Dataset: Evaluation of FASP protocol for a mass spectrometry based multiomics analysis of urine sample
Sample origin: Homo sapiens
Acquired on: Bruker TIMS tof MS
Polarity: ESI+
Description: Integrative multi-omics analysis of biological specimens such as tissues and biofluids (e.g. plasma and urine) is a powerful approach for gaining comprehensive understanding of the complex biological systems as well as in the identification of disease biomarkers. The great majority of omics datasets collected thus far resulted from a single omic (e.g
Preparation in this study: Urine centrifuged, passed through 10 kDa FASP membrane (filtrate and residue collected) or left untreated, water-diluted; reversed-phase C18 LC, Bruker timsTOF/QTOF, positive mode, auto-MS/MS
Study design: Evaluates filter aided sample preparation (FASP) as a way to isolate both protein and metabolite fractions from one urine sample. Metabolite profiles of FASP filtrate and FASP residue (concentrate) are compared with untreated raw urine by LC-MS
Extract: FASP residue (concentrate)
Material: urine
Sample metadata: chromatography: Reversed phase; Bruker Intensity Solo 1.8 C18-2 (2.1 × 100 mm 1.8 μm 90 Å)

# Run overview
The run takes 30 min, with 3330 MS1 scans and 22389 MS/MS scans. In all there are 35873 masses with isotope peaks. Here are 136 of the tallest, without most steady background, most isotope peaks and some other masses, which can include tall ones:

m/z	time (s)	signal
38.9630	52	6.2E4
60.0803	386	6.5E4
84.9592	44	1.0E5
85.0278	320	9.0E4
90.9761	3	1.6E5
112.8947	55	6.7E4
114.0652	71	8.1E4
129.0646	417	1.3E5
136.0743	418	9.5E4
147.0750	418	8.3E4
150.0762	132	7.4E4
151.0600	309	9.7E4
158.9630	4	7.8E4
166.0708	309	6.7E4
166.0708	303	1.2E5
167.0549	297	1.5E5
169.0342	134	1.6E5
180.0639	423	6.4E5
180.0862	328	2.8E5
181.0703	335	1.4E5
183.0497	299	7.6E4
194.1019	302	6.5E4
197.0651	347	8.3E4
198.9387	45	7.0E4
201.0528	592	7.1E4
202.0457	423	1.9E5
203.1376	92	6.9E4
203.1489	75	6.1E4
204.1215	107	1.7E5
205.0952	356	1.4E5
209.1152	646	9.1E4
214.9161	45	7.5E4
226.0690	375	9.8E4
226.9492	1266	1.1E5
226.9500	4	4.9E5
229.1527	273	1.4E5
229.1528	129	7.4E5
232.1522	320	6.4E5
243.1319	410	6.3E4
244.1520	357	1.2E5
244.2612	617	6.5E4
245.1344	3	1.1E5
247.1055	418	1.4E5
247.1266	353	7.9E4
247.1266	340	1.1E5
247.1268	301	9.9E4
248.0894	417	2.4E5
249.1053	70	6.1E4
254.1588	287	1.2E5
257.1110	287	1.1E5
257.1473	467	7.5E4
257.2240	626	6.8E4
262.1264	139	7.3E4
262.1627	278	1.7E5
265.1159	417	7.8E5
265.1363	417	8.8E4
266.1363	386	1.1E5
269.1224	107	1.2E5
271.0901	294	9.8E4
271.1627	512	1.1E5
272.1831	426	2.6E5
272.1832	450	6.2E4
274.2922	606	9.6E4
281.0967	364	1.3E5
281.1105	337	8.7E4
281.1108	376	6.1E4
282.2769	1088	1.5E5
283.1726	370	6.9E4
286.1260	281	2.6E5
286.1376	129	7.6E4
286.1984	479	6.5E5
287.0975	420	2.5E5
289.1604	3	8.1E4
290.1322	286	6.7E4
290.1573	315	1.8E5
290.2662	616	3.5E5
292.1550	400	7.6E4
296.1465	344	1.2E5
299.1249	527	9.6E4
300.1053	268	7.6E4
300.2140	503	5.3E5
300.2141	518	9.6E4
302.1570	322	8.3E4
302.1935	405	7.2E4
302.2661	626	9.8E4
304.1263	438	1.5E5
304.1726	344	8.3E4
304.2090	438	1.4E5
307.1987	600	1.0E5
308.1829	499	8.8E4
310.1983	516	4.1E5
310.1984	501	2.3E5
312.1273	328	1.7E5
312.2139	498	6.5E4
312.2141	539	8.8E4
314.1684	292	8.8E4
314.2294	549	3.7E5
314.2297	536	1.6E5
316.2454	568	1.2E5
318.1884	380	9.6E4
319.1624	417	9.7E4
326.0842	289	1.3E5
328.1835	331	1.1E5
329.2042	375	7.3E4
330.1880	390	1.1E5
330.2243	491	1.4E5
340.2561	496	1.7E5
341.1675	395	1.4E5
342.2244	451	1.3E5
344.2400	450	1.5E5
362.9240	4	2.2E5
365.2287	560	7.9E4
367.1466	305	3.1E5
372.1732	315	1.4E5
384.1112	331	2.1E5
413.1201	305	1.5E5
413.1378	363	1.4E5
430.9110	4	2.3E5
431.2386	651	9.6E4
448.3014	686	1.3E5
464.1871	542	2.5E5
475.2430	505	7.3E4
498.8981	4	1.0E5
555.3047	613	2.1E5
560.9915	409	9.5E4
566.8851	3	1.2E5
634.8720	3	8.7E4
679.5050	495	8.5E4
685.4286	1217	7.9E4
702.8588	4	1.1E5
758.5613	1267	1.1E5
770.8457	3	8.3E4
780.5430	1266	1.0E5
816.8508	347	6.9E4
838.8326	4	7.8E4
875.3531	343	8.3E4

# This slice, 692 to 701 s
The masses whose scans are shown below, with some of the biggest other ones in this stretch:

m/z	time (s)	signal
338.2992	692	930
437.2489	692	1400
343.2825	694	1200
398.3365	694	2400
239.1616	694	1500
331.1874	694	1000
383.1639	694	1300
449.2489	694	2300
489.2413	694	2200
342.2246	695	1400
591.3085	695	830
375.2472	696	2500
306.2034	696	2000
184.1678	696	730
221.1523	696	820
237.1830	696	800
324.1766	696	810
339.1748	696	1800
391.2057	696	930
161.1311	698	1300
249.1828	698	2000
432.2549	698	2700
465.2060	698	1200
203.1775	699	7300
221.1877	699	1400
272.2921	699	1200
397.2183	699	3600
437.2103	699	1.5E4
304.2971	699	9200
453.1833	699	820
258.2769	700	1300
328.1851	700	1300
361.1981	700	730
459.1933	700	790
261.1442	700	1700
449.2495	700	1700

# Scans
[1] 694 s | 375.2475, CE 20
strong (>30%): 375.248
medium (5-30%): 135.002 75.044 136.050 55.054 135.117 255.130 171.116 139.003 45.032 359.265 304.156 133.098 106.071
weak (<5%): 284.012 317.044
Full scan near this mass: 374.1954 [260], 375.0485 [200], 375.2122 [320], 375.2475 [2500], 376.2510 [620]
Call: Low-mass fragments fit 75.044 C3H7O2+, 55.054 C4H7+. Formula: undetermined. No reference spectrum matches.

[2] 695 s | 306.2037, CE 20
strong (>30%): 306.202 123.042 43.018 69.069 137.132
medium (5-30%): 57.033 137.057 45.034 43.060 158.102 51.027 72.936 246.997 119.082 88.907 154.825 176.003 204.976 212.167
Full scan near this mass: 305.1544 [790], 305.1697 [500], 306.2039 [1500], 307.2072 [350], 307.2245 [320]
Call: Low-mass fragments fit 69.069 C5H9+, 57.033 C3H5O+, 45.034 C2H5O+, 43.018 C2H3O+. Formula: undetermined. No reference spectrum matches.

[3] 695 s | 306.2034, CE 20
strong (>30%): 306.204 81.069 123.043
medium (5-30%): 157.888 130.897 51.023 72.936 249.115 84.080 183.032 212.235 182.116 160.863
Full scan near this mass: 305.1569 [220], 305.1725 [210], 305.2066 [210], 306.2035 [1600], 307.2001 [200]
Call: Best ion formula, uncertain: C18H28NO3+.

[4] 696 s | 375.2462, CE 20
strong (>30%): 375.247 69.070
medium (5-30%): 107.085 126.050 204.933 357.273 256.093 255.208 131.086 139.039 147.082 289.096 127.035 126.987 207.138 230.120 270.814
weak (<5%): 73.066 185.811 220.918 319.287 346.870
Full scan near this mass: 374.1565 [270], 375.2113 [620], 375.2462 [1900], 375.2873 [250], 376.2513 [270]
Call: Low-mass fragments fit 107.085 C8H11+, 69.070 C5H9+. Formula: undetermined. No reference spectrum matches.

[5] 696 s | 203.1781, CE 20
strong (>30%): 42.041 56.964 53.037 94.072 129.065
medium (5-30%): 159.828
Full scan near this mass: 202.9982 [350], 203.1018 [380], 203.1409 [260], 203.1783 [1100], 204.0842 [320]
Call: Best ion formula, uncertain: C15H23+. A better scan would help confirm this. Much of the strong signal is not assigned to this ion. The spectrum may be mixed.

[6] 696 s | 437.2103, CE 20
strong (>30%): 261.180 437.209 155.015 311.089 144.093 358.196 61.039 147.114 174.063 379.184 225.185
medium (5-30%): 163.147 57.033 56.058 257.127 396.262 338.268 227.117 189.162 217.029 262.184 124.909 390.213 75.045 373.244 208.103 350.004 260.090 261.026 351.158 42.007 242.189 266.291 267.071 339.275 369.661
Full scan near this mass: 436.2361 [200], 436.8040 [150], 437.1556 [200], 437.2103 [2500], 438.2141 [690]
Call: Neutral losses: C6H8O6 to 261.180. Low-mass fragments fit 163.147 C12H19+, 57.033 C3H5O+. Formula: undetermined. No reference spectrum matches.

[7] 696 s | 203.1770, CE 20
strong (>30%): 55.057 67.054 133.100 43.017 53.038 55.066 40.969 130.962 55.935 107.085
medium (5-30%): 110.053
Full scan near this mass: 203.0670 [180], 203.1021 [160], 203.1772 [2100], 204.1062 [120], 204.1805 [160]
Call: Best ion formula, uncertain: C15H23+. A better scan would help confirm this. Much of the strong signal is not assigned to this ion.

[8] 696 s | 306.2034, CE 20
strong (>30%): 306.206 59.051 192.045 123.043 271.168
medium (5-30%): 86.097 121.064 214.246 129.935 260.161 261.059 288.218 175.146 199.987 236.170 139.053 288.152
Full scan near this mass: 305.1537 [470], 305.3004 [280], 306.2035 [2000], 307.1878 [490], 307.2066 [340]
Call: Best ion formula, uncertain: C18H28NO3+.

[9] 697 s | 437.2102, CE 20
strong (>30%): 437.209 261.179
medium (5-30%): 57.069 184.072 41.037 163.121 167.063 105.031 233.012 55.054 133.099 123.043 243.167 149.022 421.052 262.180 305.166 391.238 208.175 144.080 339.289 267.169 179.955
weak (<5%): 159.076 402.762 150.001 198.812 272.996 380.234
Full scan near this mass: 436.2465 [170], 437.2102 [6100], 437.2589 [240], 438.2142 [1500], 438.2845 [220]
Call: Neutral losses: C6H8O6 to 261.179. Low-mass fragments fit 144.080 C10H10N+, 123.043 C7H7O2+, 57.069 C4H9+, 55.054 C4H7+. Formula: undetermined. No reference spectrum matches.

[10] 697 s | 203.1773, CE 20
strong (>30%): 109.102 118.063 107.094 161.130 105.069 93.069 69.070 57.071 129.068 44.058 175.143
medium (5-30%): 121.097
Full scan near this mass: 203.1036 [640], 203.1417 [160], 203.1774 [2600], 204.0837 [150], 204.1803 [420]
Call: Best ion formula, uncertain: C15H23+. Much of the strong signal is not assigned to this ion.

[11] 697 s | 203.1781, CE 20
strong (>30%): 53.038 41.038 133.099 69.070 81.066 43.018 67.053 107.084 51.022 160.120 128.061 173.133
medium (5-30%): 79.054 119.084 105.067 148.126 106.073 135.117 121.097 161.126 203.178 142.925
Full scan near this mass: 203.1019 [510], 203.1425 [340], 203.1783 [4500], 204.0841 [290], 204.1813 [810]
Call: Best ion formula, uncertain: C15H23+. (p = 0.63).
Assigned peaks:
41.038 C3H5+
51.022 C4H3+
53.038 C4H5+
67.053 C5H7+
69.070 C5H9+
79.054 C6H7+
107.084 C8H11+ loss of C7H12
119.084 C9H11+ loss of C6H12
133.099 C10H13+ loss of C5H10
135.117 C10H15+ loss of C5H8
203.178 C15H23+ precursor

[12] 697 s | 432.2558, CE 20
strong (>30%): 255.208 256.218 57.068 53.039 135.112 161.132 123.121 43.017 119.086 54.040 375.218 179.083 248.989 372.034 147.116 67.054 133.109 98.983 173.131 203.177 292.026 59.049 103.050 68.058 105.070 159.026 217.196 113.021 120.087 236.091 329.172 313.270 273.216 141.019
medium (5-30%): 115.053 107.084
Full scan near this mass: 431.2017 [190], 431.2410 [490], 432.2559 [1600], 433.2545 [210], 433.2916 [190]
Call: Best ion formula, uncertain: C21H38NO8+. A better scan would help confirm this.

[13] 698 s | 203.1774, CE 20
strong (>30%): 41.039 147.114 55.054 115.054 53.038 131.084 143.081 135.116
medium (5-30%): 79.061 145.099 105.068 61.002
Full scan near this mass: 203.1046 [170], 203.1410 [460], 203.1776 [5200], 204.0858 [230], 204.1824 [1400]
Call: Best ion formula, uncertain: C15H23+. (p = 0.70).
Assigned peaks:
41.039 C3H5+
53.038 C4H5+
55.054 C4H7+
105.068 C8H9+ loss of C7H14
131.084 C10H11+ loss of C5H12
135.116 C10H15+ loss of C5H8

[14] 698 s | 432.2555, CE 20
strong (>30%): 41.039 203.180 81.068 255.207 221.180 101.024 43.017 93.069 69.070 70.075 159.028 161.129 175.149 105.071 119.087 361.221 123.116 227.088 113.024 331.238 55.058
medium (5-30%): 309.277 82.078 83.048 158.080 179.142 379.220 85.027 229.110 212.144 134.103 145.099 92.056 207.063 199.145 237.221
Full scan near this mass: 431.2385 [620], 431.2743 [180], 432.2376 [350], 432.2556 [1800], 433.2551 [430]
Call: Best ion formula, uncertain: C21H38NO8+.

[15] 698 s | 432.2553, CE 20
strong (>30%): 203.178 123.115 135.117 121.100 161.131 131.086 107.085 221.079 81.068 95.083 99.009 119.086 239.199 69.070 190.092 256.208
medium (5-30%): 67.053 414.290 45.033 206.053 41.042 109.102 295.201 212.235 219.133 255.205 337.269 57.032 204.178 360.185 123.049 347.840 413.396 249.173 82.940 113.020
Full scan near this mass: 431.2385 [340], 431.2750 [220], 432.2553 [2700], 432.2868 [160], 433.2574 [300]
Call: Best ion formula, uncertain: C21H38NO8+.

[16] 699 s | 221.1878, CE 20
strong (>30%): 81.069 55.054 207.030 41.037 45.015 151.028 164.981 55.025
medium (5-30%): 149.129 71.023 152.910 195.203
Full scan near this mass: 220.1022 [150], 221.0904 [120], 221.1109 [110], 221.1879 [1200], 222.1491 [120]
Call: Best ion formula, uncertain: C15H25O+.

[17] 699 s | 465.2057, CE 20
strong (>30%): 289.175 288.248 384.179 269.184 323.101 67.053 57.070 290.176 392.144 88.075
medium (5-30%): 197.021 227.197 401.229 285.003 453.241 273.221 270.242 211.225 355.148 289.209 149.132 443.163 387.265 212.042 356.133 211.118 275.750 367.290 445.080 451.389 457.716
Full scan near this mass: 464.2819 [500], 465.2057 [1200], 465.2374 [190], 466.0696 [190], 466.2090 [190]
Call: Low-mass fragments fit 149.132 C11H17+, 88.075 C4H10NO+, 67.053 C5H7+, 57.070 C4H9+. Formula: undetermined. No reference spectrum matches.

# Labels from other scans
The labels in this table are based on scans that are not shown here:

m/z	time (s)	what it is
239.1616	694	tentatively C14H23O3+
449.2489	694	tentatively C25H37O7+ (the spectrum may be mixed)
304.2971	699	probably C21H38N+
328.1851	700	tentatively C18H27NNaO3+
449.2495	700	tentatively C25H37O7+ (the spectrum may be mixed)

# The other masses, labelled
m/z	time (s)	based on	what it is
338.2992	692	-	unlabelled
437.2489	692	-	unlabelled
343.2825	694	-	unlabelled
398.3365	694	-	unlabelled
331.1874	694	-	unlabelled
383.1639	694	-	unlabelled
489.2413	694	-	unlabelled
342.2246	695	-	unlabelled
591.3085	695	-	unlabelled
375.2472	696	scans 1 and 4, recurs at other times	unlabelled (perhaps background, or a peak's tail)
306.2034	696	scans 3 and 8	tentatively C18H28NO3+
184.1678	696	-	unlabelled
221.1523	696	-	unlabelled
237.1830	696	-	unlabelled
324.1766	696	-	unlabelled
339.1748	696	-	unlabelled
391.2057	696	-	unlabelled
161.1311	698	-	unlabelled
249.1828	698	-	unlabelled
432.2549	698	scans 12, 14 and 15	tentatively C21H38NO8+, which with 437.2103 and 453.1833 fits [M+NH4]+ of C21H34O8
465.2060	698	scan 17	unlabelled
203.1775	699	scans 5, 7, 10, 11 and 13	tentatively C15H23+ (the spectrum may be mixed)
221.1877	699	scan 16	tentatively C15H25O+
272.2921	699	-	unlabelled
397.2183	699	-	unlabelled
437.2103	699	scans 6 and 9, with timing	probably [M+Na]+ of the molecule that gives 432.2549 (tentatively C21H34O8)
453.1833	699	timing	probably [M+K]+ of the molecule that gives 432.2549 (tentatively C21H34O8)
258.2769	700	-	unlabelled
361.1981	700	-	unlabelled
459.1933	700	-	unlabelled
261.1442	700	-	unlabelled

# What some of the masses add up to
- At 698 s, 3 masses probably come from one molecule, C21H34O8: 432.2549 [M+NH4]+, 437.2103 [M+Na]+ and 453.1833 [M+K]+.